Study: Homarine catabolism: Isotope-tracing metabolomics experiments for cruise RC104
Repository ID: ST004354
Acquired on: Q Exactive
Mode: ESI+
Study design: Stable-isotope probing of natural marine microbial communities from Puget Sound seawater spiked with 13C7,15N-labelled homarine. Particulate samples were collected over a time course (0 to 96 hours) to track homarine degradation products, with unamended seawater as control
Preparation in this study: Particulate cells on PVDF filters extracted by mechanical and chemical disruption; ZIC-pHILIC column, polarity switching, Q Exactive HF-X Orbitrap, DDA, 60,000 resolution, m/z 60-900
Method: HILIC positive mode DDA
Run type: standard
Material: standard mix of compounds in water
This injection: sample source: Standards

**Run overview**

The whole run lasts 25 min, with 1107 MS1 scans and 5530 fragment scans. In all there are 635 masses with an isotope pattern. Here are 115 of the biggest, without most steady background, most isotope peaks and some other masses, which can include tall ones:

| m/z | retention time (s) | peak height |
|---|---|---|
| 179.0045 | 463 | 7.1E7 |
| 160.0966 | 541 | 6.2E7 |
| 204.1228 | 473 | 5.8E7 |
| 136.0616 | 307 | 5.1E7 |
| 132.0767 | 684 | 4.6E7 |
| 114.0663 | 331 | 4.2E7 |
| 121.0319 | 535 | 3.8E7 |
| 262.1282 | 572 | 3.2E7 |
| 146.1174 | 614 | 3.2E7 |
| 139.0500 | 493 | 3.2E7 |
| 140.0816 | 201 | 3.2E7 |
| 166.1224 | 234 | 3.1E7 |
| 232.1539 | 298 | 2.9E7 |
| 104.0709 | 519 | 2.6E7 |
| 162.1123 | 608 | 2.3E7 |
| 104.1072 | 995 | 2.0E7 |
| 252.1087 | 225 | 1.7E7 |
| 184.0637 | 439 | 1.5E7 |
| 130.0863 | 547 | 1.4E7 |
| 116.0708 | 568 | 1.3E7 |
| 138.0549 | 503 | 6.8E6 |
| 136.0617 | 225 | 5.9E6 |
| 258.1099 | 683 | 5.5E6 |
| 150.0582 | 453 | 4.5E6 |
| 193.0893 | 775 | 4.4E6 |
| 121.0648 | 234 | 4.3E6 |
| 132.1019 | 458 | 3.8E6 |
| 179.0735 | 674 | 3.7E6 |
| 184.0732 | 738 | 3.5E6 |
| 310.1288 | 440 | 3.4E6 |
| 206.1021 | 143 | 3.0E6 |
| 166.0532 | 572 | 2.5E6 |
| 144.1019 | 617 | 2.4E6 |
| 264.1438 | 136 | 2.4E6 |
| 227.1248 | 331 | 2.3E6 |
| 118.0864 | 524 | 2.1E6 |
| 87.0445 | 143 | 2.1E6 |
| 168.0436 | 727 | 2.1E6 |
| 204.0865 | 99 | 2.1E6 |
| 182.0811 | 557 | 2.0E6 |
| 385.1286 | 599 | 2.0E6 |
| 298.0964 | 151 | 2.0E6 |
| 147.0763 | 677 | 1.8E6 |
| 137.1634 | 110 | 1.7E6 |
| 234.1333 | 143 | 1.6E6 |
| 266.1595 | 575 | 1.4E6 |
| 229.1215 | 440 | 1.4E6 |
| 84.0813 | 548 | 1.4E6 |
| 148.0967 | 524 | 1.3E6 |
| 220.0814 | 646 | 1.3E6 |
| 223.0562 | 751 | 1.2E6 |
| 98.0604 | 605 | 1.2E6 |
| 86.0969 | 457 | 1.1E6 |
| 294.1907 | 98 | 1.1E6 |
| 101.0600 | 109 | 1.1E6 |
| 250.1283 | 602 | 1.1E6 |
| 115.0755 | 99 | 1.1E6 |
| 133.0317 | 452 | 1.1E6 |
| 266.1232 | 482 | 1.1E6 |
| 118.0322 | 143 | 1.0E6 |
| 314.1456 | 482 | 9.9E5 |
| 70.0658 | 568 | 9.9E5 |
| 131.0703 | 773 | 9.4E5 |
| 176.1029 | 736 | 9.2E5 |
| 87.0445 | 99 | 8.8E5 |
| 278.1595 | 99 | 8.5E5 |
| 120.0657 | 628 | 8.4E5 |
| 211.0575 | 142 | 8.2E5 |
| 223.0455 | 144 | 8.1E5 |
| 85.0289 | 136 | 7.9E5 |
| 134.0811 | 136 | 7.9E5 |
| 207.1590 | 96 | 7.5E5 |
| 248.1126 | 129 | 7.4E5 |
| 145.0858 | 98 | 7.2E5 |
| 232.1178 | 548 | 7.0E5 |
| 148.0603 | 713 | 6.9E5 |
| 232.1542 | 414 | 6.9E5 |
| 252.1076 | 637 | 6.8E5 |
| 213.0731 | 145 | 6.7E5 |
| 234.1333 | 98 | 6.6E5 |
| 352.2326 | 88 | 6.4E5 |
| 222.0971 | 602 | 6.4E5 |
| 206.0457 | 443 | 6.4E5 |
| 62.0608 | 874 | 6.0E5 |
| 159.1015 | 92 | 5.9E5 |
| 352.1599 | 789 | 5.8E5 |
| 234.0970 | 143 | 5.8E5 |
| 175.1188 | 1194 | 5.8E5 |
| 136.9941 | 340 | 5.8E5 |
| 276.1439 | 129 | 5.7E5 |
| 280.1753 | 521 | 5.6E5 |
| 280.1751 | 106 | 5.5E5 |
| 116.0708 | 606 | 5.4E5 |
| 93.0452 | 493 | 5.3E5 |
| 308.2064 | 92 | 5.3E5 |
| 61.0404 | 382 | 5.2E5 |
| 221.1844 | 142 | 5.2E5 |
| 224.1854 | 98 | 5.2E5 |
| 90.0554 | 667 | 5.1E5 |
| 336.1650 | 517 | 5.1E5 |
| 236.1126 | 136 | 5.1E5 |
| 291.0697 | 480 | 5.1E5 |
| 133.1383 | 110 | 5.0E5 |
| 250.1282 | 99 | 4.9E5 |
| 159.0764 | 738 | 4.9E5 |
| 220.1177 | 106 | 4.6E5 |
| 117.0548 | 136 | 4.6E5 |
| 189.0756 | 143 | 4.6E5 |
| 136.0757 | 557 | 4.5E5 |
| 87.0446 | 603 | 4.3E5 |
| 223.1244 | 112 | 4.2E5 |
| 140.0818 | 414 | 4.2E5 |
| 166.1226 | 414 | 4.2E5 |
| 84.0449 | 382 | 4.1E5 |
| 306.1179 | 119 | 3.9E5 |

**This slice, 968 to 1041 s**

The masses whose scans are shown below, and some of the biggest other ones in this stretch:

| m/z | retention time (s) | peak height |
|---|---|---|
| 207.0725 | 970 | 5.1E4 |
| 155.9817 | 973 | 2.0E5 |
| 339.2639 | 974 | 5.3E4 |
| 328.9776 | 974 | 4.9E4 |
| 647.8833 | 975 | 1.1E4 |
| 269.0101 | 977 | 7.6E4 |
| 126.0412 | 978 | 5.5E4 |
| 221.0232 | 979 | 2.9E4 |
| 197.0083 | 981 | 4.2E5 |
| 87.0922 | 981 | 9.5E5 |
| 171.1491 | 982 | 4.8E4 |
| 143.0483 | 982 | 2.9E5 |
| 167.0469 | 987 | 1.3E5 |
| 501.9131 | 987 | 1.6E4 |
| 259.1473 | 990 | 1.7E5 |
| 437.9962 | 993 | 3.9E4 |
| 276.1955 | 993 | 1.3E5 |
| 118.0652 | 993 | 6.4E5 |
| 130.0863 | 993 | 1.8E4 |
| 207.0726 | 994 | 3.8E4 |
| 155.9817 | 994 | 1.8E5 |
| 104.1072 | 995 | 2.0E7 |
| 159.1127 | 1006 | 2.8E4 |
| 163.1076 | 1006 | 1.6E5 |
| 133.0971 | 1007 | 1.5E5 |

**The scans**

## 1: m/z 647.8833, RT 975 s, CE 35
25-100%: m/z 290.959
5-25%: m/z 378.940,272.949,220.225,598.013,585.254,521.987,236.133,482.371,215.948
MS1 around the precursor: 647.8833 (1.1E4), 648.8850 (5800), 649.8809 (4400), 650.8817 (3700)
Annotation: Reads as inorganic or metal-containing ion.

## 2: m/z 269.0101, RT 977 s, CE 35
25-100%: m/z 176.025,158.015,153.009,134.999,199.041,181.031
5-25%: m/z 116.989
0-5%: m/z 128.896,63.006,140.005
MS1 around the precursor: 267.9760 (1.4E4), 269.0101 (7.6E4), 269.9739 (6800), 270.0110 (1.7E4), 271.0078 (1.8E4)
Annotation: Reads as metal adduct ion.

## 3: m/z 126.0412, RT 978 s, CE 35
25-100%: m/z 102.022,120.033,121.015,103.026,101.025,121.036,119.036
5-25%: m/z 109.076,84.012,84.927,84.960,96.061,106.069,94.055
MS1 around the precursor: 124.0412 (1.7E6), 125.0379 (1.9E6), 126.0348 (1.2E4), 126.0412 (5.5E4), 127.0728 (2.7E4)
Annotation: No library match. Formula: undetermined.

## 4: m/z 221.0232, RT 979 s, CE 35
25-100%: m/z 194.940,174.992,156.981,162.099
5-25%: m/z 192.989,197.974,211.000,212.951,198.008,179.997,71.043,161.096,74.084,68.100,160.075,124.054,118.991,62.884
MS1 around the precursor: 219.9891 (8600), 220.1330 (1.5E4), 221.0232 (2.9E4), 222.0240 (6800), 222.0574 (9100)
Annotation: Reads as inorganic or metal-containing ion.

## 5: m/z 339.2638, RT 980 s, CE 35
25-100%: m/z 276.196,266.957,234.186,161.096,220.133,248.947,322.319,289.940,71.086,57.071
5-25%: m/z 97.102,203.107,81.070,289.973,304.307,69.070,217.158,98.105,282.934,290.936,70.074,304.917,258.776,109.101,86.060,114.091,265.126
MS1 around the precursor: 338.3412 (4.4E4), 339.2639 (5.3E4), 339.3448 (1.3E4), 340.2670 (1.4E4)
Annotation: Ion formula probably C19H35N2O3+.

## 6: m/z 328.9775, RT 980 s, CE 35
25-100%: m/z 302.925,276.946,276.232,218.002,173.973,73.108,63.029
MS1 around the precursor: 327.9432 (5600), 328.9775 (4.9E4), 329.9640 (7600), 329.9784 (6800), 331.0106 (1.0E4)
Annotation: Reads as inorganic or metal-containing ion. A better scan would help confirm this.

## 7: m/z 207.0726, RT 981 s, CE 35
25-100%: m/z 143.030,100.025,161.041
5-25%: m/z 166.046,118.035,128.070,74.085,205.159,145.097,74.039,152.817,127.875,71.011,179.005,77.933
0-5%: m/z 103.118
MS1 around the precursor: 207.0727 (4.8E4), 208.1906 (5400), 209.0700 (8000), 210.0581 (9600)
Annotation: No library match. Formula: undetermined. Fragments with one fitting formula: 128.070 C6H10NO2+.

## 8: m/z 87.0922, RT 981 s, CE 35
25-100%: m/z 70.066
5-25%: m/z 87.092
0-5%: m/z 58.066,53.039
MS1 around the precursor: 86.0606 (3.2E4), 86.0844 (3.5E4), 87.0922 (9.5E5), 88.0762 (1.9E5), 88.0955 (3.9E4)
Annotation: Likely formula C4H10N2 ([M+H]+, ion C4H11N2+).
Structure candidates for C4H10N2 [M+H]+, most likely first: 2-methylprop-1-ene-1,1-diamine, CC(C)=C(N)N (0.11); 1-imino-2-methylpropan-2-amine, CC(C)(N)C=N (0.04); but-3-ene-1,1-diamine, C=CCC(N)N (0.04); 2-(methylideneamino)propan-2-amine, C=NC(C)(C)N (0.04); pyrrolidin-3-amine, NC1CCNC1 (0.03); not listed (0.74)
Annotated peaks: 87.092 C4H11N2+ precursor; 70.066 C4H8N+ (NH3 lost)

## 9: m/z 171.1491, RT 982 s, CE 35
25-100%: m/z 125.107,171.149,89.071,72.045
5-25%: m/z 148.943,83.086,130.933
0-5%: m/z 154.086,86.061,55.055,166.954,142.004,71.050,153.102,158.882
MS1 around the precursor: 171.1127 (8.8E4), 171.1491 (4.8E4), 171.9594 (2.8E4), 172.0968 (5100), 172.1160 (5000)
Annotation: Likely formula C9H18N2O ([M+H]+, ion C9H19N2O+). The spectrum may be mixed.
Annotated peaks: 171.149 C9H19N2O+ precursor; 125.107 C7H13N2+ (C2H6O lost); 89.071 C3H9N2O+ (C6H10 lost); 83.086 C6H11+ (C3H8N2O lost); 72.045 C3H6NO+ (C6H13N lost)

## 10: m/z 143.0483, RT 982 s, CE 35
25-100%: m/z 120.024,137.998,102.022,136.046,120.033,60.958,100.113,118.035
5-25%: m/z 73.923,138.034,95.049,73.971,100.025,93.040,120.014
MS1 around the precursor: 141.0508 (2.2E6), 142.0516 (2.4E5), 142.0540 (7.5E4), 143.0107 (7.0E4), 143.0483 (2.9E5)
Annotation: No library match. Formula: undetermined. Fragments with one fitting formula: 95.049 C6H7O+.

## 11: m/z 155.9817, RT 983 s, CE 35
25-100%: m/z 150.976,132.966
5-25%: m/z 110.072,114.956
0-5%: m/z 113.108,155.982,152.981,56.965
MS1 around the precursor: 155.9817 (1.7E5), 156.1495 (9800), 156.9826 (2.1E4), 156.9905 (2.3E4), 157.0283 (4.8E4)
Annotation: Reads as inorganic or metal-containing ion.

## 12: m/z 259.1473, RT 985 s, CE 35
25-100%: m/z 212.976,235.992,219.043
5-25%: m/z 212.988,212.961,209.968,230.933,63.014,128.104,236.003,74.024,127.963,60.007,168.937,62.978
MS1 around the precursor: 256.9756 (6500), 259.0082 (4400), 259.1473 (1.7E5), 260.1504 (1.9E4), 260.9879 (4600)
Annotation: Reads as inorganic or metal-containing ion. A better scan would help confirm this.

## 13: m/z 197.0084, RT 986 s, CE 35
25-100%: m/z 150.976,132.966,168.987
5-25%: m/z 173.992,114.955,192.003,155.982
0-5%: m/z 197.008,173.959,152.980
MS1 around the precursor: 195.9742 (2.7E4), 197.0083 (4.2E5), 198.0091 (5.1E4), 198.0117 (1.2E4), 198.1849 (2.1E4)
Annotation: Reads as inorganic or metal-containing ion.

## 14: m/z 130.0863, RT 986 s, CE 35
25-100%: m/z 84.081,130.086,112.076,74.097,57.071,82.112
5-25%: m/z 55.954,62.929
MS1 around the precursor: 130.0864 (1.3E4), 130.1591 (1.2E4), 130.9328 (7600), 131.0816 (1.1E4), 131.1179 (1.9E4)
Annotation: Likely formula C6H11NO2 ([M+H]+, ion C6H12NO2+). A better scan would help confirm this.
Annotated peaks: 130.086 C6H12NO2+ precursor; 112.076 C6H10NO+ (H2O lost); 84.081 C5H10N+ (CH2O2 lost); 74.097 C4H12N+ (C2O2 lost); 57.071 C4H9+ (C2H3NO2 lost)

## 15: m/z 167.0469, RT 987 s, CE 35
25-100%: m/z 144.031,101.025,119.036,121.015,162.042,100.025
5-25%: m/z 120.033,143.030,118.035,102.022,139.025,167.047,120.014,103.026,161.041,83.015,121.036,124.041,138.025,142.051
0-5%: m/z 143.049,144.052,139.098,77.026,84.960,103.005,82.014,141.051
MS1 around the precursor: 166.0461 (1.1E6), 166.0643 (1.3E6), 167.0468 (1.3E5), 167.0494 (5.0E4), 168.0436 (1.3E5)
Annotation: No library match. Formula: undetermined. The spectrum may be mixed.

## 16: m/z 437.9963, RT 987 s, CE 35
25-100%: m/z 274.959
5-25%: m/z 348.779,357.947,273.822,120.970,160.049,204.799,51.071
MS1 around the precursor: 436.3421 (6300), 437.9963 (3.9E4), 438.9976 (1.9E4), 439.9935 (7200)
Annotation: Reads as inorganic or metal-containing ion.

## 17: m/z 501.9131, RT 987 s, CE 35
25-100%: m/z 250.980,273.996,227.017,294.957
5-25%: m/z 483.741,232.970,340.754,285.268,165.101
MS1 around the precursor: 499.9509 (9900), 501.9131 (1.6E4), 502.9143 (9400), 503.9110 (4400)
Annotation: Reads as inorganic or metal-containing ion.

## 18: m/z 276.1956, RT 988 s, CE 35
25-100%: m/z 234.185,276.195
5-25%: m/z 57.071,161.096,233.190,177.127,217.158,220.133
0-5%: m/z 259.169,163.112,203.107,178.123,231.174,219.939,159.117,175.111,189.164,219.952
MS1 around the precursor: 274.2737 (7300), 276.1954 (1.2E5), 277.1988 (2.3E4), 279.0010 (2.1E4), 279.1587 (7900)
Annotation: The ion is C17H26NO2+.

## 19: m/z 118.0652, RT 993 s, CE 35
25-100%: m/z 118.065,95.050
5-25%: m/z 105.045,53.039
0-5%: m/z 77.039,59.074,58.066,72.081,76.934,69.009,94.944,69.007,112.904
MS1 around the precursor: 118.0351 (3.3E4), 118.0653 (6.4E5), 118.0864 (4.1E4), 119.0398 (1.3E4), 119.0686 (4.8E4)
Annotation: Ion formula probably C8H8N+.

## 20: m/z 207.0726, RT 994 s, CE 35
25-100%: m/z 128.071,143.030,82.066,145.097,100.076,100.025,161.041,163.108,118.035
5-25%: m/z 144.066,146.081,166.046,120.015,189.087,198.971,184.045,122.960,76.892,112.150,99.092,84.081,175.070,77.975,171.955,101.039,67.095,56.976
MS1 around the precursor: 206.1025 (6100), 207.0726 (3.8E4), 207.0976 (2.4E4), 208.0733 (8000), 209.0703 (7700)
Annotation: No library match. Formula: undetermined. Fragments with one fitting formula: 146.081 C6H12NO3+, 144.066 C6H10NO3+, 128.071 C6H10NO2+, 100.076 C5H10NO+, 99.092 C5H11N2+, 84.081 C5H10N+.

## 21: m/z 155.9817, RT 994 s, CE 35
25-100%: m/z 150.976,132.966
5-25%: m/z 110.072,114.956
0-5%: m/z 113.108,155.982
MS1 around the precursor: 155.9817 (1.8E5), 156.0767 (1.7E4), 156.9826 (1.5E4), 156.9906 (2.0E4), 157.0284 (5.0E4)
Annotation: Reads as inorganic or metal-containing ion.

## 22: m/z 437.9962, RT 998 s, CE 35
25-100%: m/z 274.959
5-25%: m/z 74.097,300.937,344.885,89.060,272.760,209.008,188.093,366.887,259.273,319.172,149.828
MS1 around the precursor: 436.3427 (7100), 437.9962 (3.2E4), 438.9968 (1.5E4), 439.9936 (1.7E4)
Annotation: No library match. Formula: undetermined. Fragments with one fitting formula: 89.060 C4H9O2+, 74.097 C4H12N+. Possible markers: 89.060 (polyethylene glycol unit).

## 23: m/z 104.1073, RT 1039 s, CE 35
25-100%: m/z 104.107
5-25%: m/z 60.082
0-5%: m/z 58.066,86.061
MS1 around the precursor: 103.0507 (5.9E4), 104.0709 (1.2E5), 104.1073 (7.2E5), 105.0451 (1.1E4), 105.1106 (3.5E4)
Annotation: Tentatively Choline, C[N+](C)(C)CCO or a related isomer (C5H14NO, [M]+). Likely class: Organonitrogen compounds.
Structure candidates for C5H14NO [M]+, most likely first: Choline, C[N+](C)(C)CCO (0.47); not listed (0.53)
Annotated peaks: 104.107 C5H14NO+ precursor; 60.082 C3H10N+ (C2H4O lost); 58.066 C3H8N+ (C2H6O lost)

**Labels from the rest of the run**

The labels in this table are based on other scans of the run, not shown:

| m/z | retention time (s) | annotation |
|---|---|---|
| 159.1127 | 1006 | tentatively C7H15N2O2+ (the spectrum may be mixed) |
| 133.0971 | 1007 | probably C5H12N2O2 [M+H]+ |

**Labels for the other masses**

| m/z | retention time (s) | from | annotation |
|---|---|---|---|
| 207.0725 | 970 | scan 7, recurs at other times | not assigned (perhaps background, or a peak's tail) |
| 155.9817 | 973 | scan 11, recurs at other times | probably an inorganic or metal-containing ion (perhaps background, or a peak's tail) |
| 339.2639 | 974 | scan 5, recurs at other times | tentatively C19H35N2O3+ (perhaps background, or a peak's tail) |
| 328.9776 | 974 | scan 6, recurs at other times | probably an inorganic or metal-containing ion (perhaps background, or a peak's tail) |
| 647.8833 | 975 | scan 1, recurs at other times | probably an inorganic or metal-containing ion (perhaps background, or a peak's tail) |
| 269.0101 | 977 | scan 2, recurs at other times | probably a metal adduct ion (perhaps background, or a peak's tail) |
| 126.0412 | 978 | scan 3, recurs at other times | not assigned (perhaps background, or a peak's tail) |
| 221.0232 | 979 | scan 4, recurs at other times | probably an inorganic or metal-containing ion (perhaps background, or a peak's tail) |
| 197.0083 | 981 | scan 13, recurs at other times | probably an inorganic or metal-containing ion (perhaps background, or a peak's tail) |
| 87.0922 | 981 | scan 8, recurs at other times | probably C4H10N2 [M+H]+ (perhaps background, or a peak's tail) |
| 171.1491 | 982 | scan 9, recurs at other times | probably C9H18N2O [M+H]+ (the spectrum may be mixed) (perhaps background, or a peak's tail) |
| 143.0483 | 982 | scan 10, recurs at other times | not assigned (perhaps background, or a peak's tail) |
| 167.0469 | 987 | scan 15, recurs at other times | not assigned (perhaps background, or a peak's tail) |
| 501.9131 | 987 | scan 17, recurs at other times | probably an inorganic or metal-containing ion (perhaps background, or a peak's tail) |
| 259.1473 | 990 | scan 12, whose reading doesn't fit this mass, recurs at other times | not assigned (perhaps background, or a peak's tail) |
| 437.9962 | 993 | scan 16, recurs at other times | probably an inorganic or metal-containing ion (perhaps background, or a peak's tail) |
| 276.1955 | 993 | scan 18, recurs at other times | probably C17H26NO2+ (perhaps background, or a peak's tail) |
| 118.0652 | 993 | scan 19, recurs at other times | tentatively C8H8N+ (perhaps background, or a peak's tail) |
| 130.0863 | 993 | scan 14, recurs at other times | probably C6H11NO2 [M+H]+ (perhaps background, or a peak's tail) |
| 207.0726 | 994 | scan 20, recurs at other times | not assigned (perhaps background, or a peak's tail) |
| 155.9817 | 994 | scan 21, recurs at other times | probably an inorganic or metal-containing ion (perhaps background, or a peak's tail) |
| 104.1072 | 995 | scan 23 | tentatively Choline or an isomer, C5H14NO [M]+ |
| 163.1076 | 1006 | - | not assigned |